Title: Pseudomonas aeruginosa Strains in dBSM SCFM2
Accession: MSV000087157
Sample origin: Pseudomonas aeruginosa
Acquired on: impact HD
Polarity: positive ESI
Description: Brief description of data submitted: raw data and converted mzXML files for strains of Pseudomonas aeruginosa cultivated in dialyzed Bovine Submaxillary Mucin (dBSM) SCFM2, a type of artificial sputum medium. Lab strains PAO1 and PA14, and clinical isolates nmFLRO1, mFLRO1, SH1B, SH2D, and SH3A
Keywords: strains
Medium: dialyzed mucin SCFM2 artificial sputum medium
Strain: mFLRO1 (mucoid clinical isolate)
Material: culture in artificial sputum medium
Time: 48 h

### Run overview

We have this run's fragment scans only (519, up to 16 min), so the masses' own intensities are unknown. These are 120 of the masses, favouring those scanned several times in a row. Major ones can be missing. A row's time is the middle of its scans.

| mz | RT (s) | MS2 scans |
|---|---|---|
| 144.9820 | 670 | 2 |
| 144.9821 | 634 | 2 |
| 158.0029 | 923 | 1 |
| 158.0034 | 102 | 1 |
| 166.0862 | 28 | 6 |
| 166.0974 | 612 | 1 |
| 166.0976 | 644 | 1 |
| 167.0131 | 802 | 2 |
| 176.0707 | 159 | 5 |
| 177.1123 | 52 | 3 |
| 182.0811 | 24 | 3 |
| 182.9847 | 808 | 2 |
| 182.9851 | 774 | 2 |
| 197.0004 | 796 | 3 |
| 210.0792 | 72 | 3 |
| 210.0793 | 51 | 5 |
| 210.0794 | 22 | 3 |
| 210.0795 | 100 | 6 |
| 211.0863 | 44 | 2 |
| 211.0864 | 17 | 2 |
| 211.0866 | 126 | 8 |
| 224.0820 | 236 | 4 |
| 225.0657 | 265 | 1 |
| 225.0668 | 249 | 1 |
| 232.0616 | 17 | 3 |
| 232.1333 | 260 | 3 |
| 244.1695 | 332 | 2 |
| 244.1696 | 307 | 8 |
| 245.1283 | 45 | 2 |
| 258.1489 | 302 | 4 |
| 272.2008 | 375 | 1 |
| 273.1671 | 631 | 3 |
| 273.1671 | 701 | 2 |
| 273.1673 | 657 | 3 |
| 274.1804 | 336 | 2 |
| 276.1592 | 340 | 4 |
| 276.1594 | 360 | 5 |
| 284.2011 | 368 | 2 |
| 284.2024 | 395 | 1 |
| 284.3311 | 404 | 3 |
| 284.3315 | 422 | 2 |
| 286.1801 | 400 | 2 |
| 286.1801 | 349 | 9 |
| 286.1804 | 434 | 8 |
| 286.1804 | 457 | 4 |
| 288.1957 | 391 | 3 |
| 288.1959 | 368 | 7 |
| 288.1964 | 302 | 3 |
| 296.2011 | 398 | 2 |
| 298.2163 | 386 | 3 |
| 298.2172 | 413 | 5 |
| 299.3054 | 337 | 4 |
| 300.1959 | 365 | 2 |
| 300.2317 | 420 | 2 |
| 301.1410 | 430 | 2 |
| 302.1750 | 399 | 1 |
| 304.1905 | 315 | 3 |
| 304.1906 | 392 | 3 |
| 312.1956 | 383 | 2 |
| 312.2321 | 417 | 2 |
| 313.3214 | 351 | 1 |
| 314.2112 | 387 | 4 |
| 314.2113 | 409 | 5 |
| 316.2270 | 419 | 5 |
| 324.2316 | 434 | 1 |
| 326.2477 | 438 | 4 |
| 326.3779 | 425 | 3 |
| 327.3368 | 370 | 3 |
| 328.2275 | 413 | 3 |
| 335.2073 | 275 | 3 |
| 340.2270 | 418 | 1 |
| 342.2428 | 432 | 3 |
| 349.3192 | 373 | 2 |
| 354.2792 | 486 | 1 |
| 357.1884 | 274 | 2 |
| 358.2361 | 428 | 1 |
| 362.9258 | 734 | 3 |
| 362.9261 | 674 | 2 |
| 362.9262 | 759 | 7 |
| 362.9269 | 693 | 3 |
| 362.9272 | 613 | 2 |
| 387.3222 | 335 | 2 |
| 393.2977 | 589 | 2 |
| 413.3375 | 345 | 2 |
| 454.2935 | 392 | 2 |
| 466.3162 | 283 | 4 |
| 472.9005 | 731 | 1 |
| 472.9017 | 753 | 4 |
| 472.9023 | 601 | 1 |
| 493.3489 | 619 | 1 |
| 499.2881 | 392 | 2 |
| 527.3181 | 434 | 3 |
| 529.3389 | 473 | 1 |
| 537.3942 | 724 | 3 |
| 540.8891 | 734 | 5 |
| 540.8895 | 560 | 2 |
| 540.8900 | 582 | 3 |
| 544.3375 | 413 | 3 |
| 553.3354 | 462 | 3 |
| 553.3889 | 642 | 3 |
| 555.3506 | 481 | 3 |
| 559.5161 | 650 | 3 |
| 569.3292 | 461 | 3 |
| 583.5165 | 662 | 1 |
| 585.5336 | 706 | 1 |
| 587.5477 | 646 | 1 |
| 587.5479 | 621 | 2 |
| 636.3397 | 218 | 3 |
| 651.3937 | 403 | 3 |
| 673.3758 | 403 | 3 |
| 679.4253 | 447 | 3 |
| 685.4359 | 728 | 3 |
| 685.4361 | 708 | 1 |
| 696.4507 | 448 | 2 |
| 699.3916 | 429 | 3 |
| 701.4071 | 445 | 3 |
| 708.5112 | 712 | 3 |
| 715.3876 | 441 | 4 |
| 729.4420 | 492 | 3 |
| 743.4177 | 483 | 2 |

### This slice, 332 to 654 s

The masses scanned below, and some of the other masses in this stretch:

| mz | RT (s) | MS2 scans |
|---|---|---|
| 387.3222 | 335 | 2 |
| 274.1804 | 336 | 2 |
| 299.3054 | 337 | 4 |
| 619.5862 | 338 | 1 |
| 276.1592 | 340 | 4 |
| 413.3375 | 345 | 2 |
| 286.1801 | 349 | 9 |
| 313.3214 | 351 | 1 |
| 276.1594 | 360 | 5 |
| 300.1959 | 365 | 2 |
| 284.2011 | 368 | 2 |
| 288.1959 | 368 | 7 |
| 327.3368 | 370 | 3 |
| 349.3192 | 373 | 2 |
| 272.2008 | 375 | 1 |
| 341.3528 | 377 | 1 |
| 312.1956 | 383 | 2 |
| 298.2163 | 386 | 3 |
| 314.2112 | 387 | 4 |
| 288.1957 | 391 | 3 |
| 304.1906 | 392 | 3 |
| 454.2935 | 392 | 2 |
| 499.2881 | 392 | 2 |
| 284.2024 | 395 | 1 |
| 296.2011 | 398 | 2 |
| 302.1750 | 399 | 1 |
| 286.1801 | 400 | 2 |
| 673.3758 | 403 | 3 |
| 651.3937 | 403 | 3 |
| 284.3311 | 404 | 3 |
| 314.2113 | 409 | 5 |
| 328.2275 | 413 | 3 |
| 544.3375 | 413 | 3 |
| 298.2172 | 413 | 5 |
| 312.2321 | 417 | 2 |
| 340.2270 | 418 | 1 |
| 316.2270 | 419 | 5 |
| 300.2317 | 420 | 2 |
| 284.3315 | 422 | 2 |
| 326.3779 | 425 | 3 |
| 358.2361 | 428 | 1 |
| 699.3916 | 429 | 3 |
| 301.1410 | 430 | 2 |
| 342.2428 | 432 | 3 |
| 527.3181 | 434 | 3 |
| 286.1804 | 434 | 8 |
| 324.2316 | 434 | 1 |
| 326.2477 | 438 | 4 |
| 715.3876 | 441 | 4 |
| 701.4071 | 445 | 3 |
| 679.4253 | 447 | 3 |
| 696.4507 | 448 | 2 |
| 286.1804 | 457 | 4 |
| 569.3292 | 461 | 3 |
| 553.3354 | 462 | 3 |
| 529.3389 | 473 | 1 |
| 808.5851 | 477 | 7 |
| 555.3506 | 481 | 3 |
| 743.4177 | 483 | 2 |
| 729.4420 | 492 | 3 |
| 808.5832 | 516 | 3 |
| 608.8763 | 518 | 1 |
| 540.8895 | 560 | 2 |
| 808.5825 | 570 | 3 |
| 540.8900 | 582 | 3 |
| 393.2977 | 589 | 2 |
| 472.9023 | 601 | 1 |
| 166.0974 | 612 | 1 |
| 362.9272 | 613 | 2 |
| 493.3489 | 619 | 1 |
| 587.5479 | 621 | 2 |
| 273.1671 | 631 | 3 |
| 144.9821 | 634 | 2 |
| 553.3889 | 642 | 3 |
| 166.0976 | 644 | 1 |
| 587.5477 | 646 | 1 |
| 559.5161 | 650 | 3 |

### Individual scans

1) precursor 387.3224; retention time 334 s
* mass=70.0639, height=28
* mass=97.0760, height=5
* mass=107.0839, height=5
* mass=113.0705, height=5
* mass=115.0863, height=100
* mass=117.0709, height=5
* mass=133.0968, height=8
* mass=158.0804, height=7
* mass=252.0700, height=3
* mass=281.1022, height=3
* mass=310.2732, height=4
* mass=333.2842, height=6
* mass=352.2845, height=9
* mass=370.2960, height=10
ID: [M+H]+ of C21H42N2O4; a weak lead is 3-hydroxyhexadecanoyl ornithine, CCCCCCCCCCCCCC(O)CC(=O)NC(CCCN)C(=O)O or something close to it. Likely class: Carboxylic acids and derivatives.
Peaks: 352.2845 = C21H38NO3+ (loss of H2O + NH3) | 158.0804 = C7H12NO3+ | 133.0968 = C5H13N2O2+ | 115.0863 = C5H11N2O+ | 113.0705 = C5H9N2O+ | 97.0760 = C5H9N2+
Chance of each structure for C21H42N2O4 [M+H]+: 3-hydroxyhexadecanoyl ornithine, CCCCCCCCCCCCCC(O)CC(=O)NC(CCCN)C(=O)O (0.21) | not listed (0.79)

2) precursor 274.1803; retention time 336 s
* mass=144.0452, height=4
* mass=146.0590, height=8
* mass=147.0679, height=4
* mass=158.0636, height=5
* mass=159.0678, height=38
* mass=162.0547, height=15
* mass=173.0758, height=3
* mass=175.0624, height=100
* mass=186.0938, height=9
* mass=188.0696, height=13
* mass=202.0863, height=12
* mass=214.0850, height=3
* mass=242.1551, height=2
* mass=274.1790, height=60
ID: Likely formula C17H23NO2 ([M+H]+, ion C17H24NO2+).
Peaks: 274.1790 = C17H24NO2+ precursor | 202.0863 = C12H12NO2+ (loss of C5H12) | 188.0696 = C11H10NO2+ (loss of C6H14) | 175.0624 = C10H9NO2+• | 162.0547 = C9H8NO2+ | 159.0678 = C10H9NO+• | 146.0590 = C9H8NO+
Chance of each structure for C17H23NO2 [M+H]+: 3-hydroxy-2-octyl-1H-quinolin-4-one, CCCCCCCCc1nc2ccccc2c(O)c1O (in silico) (0.10) | CCCCCCCc1[nH]c2ccccc2c(=O)c1OC (in silico) (0.03) | not listed (0.87)

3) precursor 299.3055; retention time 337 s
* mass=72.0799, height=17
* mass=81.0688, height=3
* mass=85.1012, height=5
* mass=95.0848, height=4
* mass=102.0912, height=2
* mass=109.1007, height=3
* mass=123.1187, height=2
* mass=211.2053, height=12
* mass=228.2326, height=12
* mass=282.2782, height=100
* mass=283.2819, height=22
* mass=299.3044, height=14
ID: Likely formula C18H38N2O ([M+H]+, ion C18H39N2O+). Likely class: Fatty Acyls.
Peaks: 299.3044 = C18H39N2O+ precursor | 282.2782 = C18H36NO+ (loss of NH3) | 228.2326 = C14H30NO+ (loss of C4H9N) | 211.2053 = C14H27O+ (loss of C4H12N2) | 95.0848 = C7H11+ | 85.1012 = C6H13+ | 72.0799 = C4H10N+

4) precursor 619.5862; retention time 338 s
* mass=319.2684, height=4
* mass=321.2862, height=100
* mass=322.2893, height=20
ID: Comes out with scan 3, and the two masses fit one molecule, C18H38N2O, as [M+H]+ there and [2M+Na]+ here. A weak lead: FA 14:0 amide of putrescine, C18H38N2O, [2M+Na]+. This ion alone may not settle the call.
Peaks: 321.2862 = C18H38N2NaO+

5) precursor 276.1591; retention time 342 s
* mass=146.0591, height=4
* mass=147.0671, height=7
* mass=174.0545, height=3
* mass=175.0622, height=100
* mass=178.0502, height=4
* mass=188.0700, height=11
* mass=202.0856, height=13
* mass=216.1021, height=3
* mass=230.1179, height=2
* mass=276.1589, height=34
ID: Likely formula C16H21NO3 ([M+H]+, ion C16H22NO3+).
Peaks: 276.1589 = C16H22NO3+ precursor | 202.0856 = C12H12NO2+ (loss of C4H10O) | 188.0700 = C11H10NO2+ (loss of C5H12O) | 175.0622 = C10H9NO2+• | 146.0591 = C9H8NO+
Chance of each structure for C16H21NO3 [M+H]+: CCCCCCCc1c(O)c(O)c2ccccc2[n+]1[O-] (in silico) (0.10) | 3-hydroxy-2-(7-hydroxyheptyl)-1H-quinolin-4-one, OCCCCCCCc1nc2ccccc2c(O)c1O (in silico) (0.03) | not listed (0.87)

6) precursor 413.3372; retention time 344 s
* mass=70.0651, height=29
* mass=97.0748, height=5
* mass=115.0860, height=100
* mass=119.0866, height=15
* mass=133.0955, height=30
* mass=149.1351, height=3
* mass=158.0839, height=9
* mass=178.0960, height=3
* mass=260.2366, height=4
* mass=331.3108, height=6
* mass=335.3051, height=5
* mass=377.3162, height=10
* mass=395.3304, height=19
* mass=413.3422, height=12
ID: Likely formula C23H44N2O4 ([M+H]+, ion C23H45N2O4+). Likely class: Carboxylic acids and derivatives.
Peaks: 377.3162 = C23H41N2O2+ (loss of 2 H2O) | 335.3051 = C21H39N2O+ (loss of C2H6O3) | 331.3108 = C22H39N2+ | 115.0860 = C5H11N2O+ | 70.0651 = C4H8N+

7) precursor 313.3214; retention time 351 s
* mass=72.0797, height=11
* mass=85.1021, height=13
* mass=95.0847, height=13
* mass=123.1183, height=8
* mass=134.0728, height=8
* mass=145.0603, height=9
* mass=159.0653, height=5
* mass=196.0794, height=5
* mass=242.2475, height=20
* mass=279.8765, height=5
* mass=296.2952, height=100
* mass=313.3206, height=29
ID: Likely formula C19H40N2O ([M+H]+, ion C19H41N2O+).
Peaks: 313.3206 = C19H41N2O+ precursor | 296.2952 = C19H38NO+ (loss of NH3) | 242.2475 = C15H32NO+ (loss of C4H9N) | 95.0847 = C7H11+ | 72.0797 = C4H10N+

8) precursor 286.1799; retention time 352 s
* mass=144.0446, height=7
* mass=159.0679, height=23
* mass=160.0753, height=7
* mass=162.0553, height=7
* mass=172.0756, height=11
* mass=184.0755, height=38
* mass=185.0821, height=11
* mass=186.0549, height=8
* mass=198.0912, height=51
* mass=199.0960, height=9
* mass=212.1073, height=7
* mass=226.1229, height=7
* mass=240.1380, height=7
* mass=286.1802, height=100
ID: Level 3: C18H23NO2 | [M+H]+ | C(C=CCc1c(C)c(O)c2ccccc2[n+]1[O-])CCCC or isomer.
Peaks: 286.1802 = C18H24NO2+ precursor | 240.1380 = C16H18NO+ (loss of C2H6O) | 226.1229 = C15H16NO+ (loss of C3H8O) | 212.1073 = C14H14NO+ (loss of C4H10O) | 198.0912 = C13H12NO+ (loss of C5H12O) | 186.0549 = C11H8NO2+ | 184.0755 = C12H10NO+ | 172.0756 = C11H10NO+ | 162.0553 = C9H8NO2+ | 160.0753 = C10H10NO+ | 159.0679 = C10H9NO+• | 144.0446 = C9H6NO+

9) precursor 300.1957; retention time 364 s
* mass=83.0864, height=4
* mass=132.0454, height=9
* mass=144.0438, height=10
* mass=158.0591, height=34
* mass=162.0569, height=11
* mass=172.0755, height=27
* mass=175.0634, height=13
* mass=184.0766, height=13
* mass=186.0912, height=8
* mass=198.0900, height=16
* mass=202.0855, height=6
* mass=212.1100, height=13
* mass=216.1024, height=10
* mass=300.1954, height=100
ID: Fragments with one fitting formula: 144.0438 C9H6NO+.

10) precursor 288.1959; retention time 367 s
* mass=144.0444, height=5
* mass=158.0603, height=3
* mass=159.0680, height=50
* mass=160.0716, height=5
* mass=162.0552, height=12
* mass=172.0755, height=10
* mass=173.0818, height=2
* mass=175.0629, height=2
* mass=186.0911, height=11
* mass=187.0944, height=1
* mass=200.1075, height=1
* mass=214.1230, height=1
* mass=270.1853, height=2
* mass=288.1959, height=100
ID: The ion is C18H26NO2+. Likely class: Quinolines and derivatives.
Peaks: 288.1959 = C18H26NO2+ precursor | 186.0911 = C12H12NO+ | 172.0755 = C11H10NO+ | 162.0552 = C9H8NO2+ | 159.0680 = C10H9NO+• | 158.0603 = C10H8NO+ | 144.0444 = C9H6NO+

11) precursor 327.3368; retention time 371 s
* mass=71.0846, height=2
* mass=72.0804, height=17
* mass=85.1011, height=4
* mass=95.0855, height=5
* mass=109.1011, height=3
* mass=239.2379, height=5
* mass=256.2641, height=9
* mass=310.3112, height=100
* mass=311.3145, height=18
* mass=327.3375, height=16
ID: The ion is C20H43N2O+.

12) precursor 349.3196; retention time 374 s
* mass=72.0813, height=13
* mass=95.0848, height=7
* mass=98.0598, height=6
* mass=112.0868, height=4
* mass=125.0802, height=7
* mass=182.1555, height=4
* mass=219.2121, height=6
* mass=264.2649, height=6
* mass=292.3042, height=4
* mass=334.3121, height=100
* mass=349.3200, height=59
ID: Ion formula probably C20H42N2NaO+. This ion alone may not settle the call. Some main peaks are unassigned, so the spectrum may be mixed.

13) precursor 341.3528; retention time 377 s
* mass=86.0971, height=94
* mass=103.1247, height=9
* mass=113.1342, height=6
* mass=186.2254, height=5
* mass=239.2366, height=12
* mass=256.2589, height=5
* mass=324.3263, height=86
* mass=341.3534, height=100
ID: C21H44N2O, [M+H]+, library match (level 2). SMILES CCCCCCCCCCCCCCCC(=O)NCCCCCN Chain, branch and double-bond positions are not determined.
Peaks: 341.3534 = C21H45N2O+ precursor | 324.3263 = C21H42NO+ (loss of NH3) | 239.2366 = C16H31O+ | 86.0971 = C5H12N+

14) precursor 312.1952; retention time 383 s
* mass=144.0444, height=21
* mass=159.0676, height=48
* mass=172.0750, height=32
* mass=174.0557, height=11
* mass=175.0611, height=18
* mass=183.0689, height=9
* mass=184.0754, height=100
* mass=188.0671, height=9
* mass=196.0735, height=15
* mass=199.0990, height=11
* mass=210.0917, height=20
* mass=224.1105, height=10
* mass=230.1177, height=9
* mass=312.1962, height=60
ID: Candidate ion formulas, none certain: C20H26NO2+, score 0.74. If right, neutral C20H25NO2, [M+H]+. Assuming C20H26NO2+: fragment formulas: 230.1177 C14H16NO2+, 210.0917 C14H12NO+, 184.0754 C12H10NO+, 172.0750 C11H10NO+, 144.0444 C9H6NO+.

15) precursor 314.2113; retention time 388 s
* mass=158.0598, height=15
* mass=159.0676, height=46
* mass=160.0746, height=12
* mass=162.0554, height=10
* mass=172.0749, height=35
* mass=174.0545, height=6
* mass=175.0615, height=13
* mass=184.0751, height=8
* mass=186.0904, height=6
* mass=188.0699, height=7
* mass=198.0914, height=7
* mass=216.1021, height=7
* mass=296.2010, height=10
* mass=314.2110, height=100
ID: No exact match. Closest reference: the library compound, CCCCCC=CCc1c(C)c(O)c2ccccc2[n+]1[O-] ([M+H]+ 286.1802), shifted by +28.0313 (+C2H4). Ion C20H28NO2+, neutral C20H27NO2. Treat the relationship as a lead only.
Peaks: 314.2110 = C20H28NO2+ precursor | 296.2010 = C20H26NO+ (loss of H2O) | 216.1021 = C13H14NO2+ (loss of C7H14) | 198.0914 = C13H12NO+ | 188.0699 = C11H10NO2+ | 186.0904 = C12H12NO+ | 184.0751 = C12H10NO+ | 175.0615 = C10H9NO2+• | 174.0545 = C10H8NO2+ | 172.0749 = C11H10NO+ | 162.0554 = C9H8NO2+ | 160.0746 = C10H10NO+ | 159.0676 = C10H9NO+• | 158.0598 = C10H8NO+

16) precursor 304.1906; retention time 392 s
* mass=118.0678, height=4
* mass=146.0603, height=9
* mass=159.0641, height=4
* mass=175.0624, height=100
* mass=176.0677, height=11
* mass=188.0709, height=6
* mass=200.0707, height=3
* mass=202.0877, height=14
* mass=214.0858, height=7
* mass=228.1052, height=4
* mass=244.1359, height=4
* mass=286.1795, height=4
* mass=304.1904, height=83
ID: Ion formula probably C18H26NO3+. This spectrum alone may not be enough to confirm it.
Peaks: 304.1904 = C18H26NO3+ precursor | 188.0709 = C11H10NO2+ | 175.0624 = C10H9NO2+• | 146.0603 = C9H8NO+

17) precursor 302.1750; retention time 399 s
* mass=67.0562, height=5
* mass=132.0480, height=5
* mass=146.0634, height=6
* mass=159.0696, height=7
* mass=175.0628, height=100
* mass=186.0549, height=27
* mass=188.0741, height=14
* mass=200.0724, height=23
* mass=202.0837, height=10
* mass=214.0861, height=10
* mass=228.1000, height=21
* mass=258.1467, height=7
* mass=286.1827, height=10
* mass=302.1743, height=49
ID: Likely formula C18H23NO3 ([M+H]+, ion C18H24NO3+).
Peaks: 302.1743 = C18H24NO3+ precursor | 214.0861 = C13H12NO2+ (loss of C5H12O) | 186.0549 = C11H8NO2+ | 175.0628 = C10H9NO2+•

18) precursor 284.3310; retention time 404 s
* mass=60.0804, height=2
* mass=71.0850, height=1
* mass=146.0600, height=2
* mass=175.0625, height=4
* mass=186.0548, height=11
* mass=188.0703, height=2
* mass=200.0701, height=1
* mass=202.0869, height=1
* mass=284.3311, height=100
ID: Ion formula probably C19H42N+.

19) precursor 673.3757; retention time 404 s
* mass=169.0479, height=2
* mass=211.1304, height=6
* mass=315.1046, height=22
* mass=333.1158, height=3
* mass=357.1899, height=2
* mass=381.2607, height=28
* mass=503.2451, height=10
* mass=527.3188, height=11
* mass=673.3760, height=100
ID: [M+Na]+ of C32H58O13; a weak lead is Rha-Rha-C10-C10, CCCCCCCC(CC(=O)O)OC(=O)CC(CCCCCCC)OC1OC(C)C(O)C(O)C1OC1OC(C)C(O)C(O)C1O or something close to it.
Peaks: 673.3760 = C32H58NaO13+ precursor | 527.3188 = C26H48NaO9+ | 503.2451 = C22H40NaO11+ | 381.2607 = C20H38NaO5+ | 357.1899 = C18H29O7+ | 333.1158 = C12H22NaO9+ | 315.1046 = C12H20NaO8+ | 211.1304 = C10H20NaO3+

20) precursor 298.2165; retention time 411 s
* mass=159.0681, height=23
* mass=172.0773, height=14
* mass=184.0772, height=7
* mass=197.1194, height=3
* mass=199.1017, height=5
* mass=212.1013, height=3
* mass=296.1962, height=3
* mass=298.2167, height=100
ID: The ion is C20H28NO+. A better scan would help confirm this.

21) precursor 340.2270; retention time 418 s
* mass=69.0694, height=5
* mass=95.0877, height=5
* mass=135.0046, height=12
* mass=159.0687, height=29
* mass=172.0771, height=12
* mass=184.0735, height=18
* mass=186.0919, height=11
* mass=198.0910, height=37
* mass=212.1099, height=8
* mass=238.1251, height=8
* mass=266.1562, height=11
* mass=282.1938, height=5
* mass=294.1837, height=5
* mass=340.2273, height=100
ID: Mass differences fit C2H6O to 294.1837. Fragments with one fitting formula: 69.0694 C5H9+.

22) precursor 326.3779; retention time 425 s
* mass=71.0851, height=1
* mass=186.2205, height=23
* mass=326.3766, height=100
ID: The ion is C22H48N+. Likely class: Organonitrogen compounds. A better scan would help confirm this.
Peaks: 326.3766 = C22H48N+ precursor | 186.2205 = C12H28N+

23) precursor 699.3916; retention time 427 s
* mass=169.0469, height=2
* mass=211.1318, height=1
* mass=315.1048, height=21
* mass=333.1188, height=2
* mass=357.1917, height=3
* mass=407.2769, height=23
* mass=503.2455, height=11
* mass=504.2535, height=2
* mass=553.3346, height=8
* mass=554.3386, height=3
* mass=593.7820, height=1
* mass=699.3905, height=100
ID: Likely formula C34H60O13 ([M+Na]+, ion C34H60NaO13+).
Peaks: 699.3905 = C34H60NaO13+ precursor | 553.3346 = C28H50NaO9+ | 503.2455 = C22H40NaO11+ | 407.2769 = C22H40NaO5+ | 315.1048 = C12H20NaO8+ | 211.1318 = C12H19O3+ | 169.0469 = C6H10NaO4+
Chance of each structure for C34H60O13 [M+Na]+: CCCCCCCC=CC(CC(=O)O)OC(=O)CC(CCCCCCC)OC1OC(C)C(O)C(O)C1OC1OC(C)C(O)C(O)C1O (in silico) (0.12) | not listed (0.88)

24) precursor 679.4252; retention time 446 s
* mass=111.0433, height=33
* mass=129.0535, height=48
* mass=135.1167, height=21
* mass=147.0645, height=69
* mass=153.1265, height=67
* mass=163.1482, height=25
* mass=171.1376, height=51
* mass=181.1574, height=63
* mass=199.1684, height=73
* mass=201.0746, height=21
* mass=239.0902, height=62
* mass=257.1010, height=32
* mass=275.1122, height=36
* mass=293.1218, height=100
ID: [M+H]+ of C34H62O13; a weak lead is CCCCCCCCCC(CC(=O)OC(CCCCCCC)CC(=O)O)OC1OC(C)C(O)C(O)C1OC1OC(C)C(O)C(O)C1O or something close to it. Likely class: Fatty Acyls.
Peaks: 293.1218 = C12H21O8+ | 275.1122 = C12H19O7+ | 257.1010 = C12H17O6+ | 239.0902 = C12H15O5+ | 201.0746 = C9H13O5+ | 199.1684 = C12H23O2+ | 181.1574 = C12H21O+ | 171.1376 = C10H19O2+ | 163.1482 = C12H19+ | 153.1265 = C10H17O+ | 147.0645 = C6H11O4+ | 135.1167 = C10H15+ | 129.0535 = C6H9O3+ | 111.0433 = C6H7O2+
Chance of each structure for C34H62O13 [M+H]+: CCCCCCCCCC(CC(=O)OC(CCCCCCC)CC(=O)O)OC1OC(C)C(O)C(O)C1OC1OC(C)C(O)C(O)C1O (0.18) | CCCCCCCCCC(CC(=O)O)OC(=O)CC(CCCCCCC)OC1OC(C)C(O)C(O)C1OC1OC(C)C(O)C(O)C1O (0.14) | not listed (0.68)

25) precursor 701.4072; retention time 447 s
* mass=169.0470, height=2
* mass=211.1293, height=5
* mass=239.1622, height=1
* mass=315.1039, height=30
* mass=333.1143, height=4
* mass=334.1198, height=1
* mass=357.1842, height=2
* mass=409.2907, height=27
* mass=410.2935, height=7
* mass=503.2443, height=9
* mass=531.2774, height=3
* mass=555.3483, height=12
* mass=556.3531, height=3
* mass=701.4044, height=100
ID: Elutes with scan 24, and together they fit one molecule, C34H62O13, as [M+H]+ there and [M+Na]+ here. From this scan alone: [M+Na]+ of C34H62O13; a weak lead is CCCCCCCCCC(CC(=O)O)OC(=O)CC(CCCCCCC)OC1OC(C)C(O)C(O)C1OC1OC(C)C(O)C(O)C1O or something close to it. Likely class: Fatty Acyls.
Peaks: 701.4044 = C34H62NaO13+ precursor | 555.3483 = C28H52NaO9+ | 503.2443 = C22H40NaO11+ | 409.2907 = C22H42NaO5+ | 357.1842 = C25H25O2+ | 333.1143 = C12H22NaO9+ | 315.1039 = C12H20NaO8+ | 239.1622 = C12H24NaO3+ | 211.1293 = C10H20NaO3+ | 169.0470 = C6H10NaO4+
Chance of each structure for C34H62O13 [M+Na]+: CCCCCCCCCC(CC(=O)O)OC(=O)CC(CCCCCCC)OC1OC(C)C(O)C(O)C1OC1OC(C)C(O)C(O)C1O (0.38) | not listed (0.62)

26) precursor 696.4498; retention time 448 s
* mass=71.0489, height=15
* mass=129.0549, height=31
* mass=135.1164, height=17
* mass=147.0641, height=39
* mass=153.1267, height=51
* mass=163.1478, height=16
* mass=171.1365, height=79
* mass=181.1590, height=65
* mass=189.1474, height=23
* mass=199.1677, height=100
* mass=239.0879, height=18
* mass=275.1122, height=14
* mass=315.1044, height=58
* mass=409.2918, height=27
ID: Elutes with scan 24, and together they fit one molecule, C34H62O13, as [M+H]+ there and [M+NH4]+ here. That would make the ion C34H66NO13+.

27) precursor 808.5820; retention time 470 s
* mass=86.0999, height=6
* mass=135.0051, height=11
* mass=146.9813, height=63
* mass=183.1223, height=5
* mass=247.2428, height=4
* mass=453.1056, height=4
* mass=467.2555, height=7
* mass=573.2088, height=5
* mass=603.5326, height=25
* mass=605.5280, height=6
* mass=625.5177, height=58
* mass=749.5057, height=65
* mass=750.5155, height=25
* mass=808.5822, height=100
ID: The ion is C44H84NNaO8P+. Likely class: Glycerophospholipids.
Peaks: 808.5822 = C44H84NNaO8P+ precursor | 750.5155 = C41H76NaO8P+• | 749.5057 = C41H75NaO8P+ (loss of C3H9N) | 625.5177 = C41H69O4+ | 605.5280 = C42H69O2+ | 146.9813 = C2H5NaO4P+ | 135.0051 = C5H4NaO3+

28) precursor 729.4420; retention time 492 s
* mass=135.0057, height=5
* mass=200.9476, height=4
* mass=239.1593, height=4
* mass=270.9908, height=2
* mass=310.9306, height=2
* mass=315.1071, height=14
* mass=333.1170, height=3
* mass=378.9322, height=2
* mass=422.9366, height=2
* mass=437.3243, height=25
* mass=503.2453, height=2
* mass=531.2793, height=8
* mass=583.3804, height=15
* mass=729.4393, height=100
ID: Likely formula C36H66O13 ([M+Na]+, ion C36H66NaO13+).
Peaks: 729.4393 = C36H66NaO13+ precursor | 583.3804 = C30H56NaO9+ | 531.2793 = C26H43O11+ | 503.2453 = C22H40NaO11+ | 437.3243 = C26H45O5+ | 333.1170 = C14H21O9+ | 315.1071 = C14H19O8+ | 135.0057 = C5H4NaO3+
Chance of each structure for C36H66O13 [M+Na]+: CCCCCCCCCC(CC(=O)O)OC(=O)CC(CCCCCCCCC)OC1OC(C)C(O)C(O)C1OC1OC(C)C(O)C(O)C1O (0.48) | not listed (0.52)

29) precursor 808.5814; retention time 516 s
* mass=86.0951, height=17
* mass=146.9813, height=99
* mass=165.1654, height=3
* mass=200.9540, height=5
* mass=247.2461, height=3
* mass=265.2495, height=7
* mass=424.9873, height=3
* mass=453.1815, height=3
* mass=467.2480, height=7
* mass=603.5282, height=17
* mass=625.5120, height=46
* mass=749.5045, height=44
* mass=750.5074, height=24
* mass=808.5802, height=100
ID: The ion is C44H84NNaO8P+.

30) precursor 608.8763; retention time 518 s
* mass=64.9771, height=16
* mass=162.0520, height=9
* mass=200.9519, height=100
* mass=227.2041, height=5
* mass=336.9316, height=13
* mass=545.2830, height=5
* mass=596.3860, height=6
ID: Reads as inorganic or metal-containing ion.

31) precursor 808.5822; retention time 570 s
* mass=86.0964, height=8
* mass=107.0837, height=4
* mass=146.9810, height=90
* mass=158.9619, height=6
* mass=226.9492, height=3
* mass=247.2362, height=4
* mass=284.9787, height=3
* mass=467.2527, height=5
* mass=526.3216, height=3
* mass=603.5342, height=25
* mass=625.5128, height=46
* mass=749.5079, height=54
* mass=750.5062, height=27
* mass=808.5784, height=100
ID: The ion is C44H84NNaO8P+. Likely class: Glycerophospholipids.
Peaks: 808.5784 = C44H84NNaO8P+ precursor | 749.5079 = C41H75NaO8P+ (loss of C3H9N) | 603.5342 = C39H71O4+ | 467.2527 = C23H41NaO6P+ | 146.9810 = C2H5NaO4P+ | 86.0964 = C5H12N+

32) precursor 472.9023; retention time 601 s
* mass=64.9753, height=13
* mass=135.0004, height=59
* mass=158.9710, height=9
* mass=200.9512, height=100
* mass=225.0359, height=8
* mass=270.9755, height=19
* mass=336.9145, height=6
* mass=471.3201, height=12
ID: Reads as inorganic or metal-containing ion.

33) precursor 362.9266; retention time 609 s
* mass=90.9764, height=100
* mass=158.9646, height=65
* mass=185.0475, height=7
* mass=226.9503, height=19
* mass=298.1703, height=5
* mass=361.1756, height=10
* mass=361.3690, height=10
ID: Reads as salt cluster ion.

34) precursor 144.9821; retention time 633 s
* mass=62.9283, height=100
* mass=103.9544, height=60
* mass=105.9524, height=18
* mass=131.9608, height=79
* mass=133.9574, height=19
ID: Reads as inorganic or metal-containing ion.

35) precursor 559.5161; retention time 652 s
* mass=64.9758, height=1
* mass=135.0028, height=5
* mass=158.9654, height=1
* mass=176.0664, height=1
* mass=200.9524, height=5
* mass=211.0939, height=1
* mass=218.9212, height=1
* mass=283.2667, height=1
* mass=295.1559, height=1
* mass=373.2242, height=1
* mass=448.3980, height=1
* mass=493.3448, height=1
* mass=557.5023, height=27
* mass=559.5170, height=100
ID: Reads as inorganic or metal-containing ion.

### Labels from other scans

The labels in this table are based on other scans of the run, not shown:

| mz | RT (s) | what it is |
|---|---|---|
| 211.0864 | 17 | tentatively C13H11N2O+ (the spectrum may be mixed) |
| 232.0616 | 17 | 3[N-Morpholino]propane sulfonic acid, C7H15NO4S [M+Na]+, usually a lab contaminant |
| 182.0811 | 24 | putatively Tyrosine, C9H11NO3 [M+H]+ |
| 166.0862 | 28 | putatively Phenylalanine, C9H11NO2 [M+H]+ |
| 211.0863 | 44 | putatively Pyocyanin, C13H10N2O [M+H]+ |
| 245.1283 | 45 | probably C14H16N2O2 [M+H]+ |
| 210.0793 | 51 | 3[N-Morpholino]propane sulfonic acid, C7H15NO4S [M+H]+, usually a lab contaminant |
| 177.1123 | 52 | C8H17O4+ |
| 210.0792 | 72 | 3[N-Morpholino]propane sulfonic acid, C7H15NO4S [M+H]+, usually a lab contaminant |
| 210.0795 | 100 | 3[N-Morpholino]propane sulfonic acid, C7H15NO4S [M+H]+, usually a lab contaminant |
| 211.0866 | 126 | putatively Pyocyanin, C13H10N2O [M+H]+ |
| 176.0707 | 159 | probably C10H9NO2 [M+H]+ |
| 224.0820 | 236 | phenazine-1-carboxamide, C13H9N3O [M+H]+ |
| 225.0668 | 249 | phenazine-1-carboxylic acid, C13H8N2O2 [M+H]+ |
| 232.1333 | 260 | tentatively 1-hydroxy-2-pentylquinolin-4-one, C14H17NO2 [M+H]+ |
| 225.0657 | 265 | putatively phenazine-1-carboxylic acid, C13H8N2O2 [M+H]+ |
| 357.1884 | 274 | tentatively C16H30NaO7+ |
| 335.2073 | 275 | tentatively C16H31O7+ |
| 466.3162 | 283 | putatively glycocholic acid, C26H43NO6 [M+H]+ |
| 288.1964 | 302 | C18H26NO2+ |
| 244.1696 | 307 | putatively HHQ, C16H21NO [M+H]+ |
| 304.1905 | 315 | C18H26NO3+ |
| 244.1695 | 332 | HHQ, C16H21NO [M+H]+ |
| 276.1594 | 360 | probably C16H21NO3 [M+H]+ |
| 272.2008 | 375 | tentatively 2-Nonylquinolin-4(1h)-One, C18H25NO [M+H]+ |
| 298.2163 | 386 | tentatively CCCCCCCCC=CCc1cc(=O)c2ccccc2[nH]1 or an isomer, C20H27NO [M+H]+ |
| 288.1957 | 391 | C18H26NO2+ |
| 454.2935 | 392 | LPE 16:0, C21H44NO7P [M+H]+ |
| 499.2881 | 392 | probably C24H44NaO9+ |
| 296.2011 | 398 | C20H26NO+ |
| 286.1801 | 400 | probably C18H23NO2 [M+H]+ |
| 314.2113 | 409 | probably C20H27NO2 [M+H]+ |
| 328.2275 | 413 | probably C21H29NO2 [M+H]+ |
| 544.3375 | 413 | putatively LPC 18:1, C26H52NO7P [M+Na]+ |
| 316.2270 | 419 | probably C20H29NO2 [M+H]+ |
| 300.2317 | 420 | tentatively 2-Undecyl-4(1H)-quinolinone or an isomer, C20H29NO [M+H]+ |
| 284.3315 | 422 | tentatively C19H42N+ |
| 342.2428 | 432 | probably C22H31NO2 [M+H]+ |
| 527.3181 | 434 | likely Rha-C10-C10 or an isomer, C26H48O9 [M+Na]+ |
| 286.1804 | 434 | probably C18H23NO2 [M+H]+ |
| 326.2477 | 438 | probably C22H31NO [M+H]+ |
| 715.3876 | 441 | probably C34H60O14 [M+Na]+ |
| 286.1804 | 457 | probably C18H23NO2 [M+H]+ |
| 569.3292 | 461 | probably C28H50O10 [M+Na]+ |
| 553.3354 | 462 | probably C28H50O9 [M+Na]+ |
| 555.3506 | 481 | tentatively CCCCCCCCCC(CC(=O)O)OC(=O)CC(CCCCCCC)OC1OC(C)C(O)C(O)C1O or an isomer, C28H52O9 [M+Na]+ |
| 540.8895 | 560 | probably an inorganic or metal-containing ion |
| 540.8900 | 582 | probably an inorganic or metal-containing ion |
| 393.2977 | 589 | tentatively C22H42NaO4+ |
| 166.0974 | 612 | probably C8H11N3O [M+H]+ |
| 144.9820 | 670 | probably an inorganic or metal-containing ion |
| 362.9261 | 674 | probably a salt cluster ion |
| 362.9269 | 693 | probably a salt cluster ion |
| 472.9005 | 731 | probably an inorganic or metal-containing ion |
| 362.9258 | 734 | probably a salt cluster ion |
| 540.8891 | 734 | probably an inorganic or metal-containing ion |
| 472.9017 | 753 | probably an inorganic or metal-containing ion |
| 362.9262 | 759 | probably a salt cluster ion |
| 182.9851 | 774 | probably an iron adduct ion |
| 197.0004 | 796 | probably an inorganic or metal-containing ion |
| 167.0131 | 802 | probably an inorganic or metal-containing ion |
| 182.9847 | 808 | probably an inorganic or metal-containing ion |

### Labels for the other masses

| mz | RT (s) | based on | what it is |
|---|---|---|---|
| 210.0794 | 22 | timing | probably [M+H]+ of the molecule that gives 232.0616 (3[N-Morpholino]propane sulfonic acid), usually a lab contaminant |
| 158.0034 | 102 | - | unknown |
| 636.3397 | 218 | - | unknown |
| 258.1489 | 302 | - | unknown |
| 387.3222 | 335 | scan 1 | tentatively 3-hydroxyhexadecanoyl ornithine or an isomer, C21H42N2O4 [M+H]+ |
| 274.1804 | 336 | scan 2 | probably C17H23NO2 [M+H]+ |
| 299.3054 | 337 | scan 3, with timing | probably [M+H]+ of the molecule that gives 619.5862 (tentatively FA 14:0 amide of putrescine) |
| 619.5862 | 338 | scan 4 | tentatively FA 14:0 amide of putrescine, C18H38N2O [2M+Na]+ |
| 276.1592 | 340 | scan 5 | probably C16H21NO3 [M+H]+ |
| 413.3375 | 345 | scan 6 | probably C23H44N2O4 [M+H]+ |
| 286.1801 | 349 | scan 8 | tentatively CCCCCC=CCc1c(C)c(O)c2ccccc2[n+]1[O-] or an isomer, C18H23NO2 [M+H]+ |
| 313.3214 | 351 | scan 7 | probably C19H40N2O [M+H]+ |
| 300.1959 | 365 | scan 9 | unknown |
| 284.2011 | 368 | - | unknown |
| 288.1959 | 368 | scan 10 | C18H26NO2+ |
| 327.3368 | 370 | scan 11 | probably C20H43N2O+ |
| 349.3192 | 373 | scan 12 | tentatively C20H42N2NaO+ (the spectrum may be mixed) |
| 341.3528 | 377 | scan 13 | putatively CCCCCCCCCCCCCCCC(=O)NCCCCCN or an isomer, C21H44N2O [M+H]+ |
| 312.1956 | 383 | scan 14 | unknown |
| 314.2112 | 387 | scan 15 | probably C20H27NO2 [M+H]+ |
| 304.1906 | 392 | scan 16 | tentatively C18H26NO3+ |
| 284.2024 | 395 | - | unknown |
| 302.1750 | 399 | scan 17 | probably C18H23NO3 [M+H]+ |
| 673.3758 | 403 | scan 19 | tentatively Rha-Rha-C10-C10 or an isomer, C32H58O13 [M+Na]+ |
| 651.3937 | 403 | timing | probably [M+H]+ of the molecule that gives 673.3758 (tentatively Rha-Rha-C10-C10 or an isomer) |
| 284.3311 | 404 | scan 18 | tentatively C19H42N+ |
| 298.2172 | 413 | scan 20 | probably C20H28NO+ |
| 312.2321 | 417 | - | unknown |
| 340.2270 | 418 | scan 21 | unknown |
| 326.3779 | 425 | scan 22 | probably C22H48N+ |
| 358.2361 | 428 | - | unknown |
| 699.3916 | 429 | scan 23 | probably C34H60O13 [M+Na]+ |
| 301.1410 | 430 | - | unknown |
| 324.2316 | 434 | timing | probably [M+H-H2O]+ of the molecule that gives 342.2428 (C22H31NO2) |
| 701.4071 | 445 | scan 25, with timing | tentatively CCCCCCCCCC(CC(=O)O)OC(=O)CC(CCCCCCC)OC1OC(C)C(O)C(O)C1OC1OC(C)C(O)C(O)C1O or an isomer, C34H62O13 [M+Na]+, though it may just be [M+Na]+ of the molecule that gives 679.4253 (C34H62O13) |
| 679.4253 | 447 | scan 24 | tentatively CCCCCCCCCC(CC(=O)OC(CCCCCCC)CC(=O)O)OC1OC(C)C(O)C(O)C1OC1OC(C)C(O)C(O)C1O or an isomer, C34H62O13 [M+H]+ |
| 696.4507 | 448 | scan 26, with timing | probably [M+NH4]+ of the molecule that gives 679.4253 (C34H62O13) |
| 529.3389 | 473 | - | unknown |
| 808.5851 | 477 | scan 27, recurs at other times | C44H84NNaO8P+ (perhaps background, or a peak's tail) |
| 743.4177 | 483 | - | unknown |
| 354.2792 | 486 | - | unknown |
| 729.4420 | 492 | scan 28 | probably C36H66O13 [M+Na]+ |
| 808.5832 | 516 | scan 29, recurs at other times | probably C44H84NNaO8P+ (perhaps background, or a peak's tail) |
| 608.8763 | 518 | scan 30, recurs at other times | probably an inorganic or metal-containing ion (perhaps background, or a peak's tail) |
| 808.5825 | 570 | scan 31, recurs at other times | C44H84NNaO8P+ (perhaps background, or a peak's tail) |
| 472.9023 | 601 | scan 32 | probably an inorganic or metal-containing ion |
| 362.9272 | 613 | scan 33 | probably a salt cluster ion |
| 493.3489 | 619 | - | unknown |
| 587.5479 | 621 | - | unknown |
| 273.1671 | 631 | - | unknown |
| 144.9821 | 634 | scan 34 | probably an inorganic or metal-containing ion |
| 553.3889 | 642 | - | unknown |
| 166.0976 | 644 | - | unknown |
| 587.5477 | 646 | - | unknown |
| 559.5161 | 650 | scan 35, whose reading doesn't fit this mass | unknown |
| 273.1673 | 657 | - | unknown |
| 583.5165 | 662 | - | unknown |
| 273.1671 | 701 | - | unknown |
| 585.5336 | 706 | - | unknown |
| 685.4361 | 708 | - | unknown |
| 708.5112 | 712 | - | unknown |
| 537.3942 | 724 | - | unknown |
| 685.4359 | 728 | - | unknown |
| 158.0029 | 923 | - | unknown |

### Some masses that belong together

- At 17 s, 2 masses probably come from one molecule, 3[N-Morpholino]propane sulfonic acid (C7H15NO4S), usually a lab contaminant: 232.0616 [M+Na]+ and 210.0794 [M+H]+.
- At 338 s, 2 masses probably come from one molecule, tentatively FA 14:0 amide of putrescine (C18H38N2O): 619.5862 [2M+Na]+ and 299.3054 [M+H]+.
- At 403 s, 2 masses probably come from one molecule, tentatively Rha-Rha-C10-C10 or an isomer (C32H58O13): 673.3758 [M+Na]+ and 651.3937 [M+H]+.
- At 432 s, 2 masses probably come from one molecule, C22H31NO2: 342.2428 [M+H]+ and 324.2316 [M+H-H2O]+.
- At 447 s, 2 masses probably come from one molecule, tentatively CCCCCCCCCC(CC(=O)OC(CCCCCCC)CC(=O)O)OC1OC(C)C(O)C(O)C1OC1OC(C)C(O)C(O)C1O or an isomer (C34H62O13): 679.4253 [M+H]+ and 696.4507 [M+NH4]+.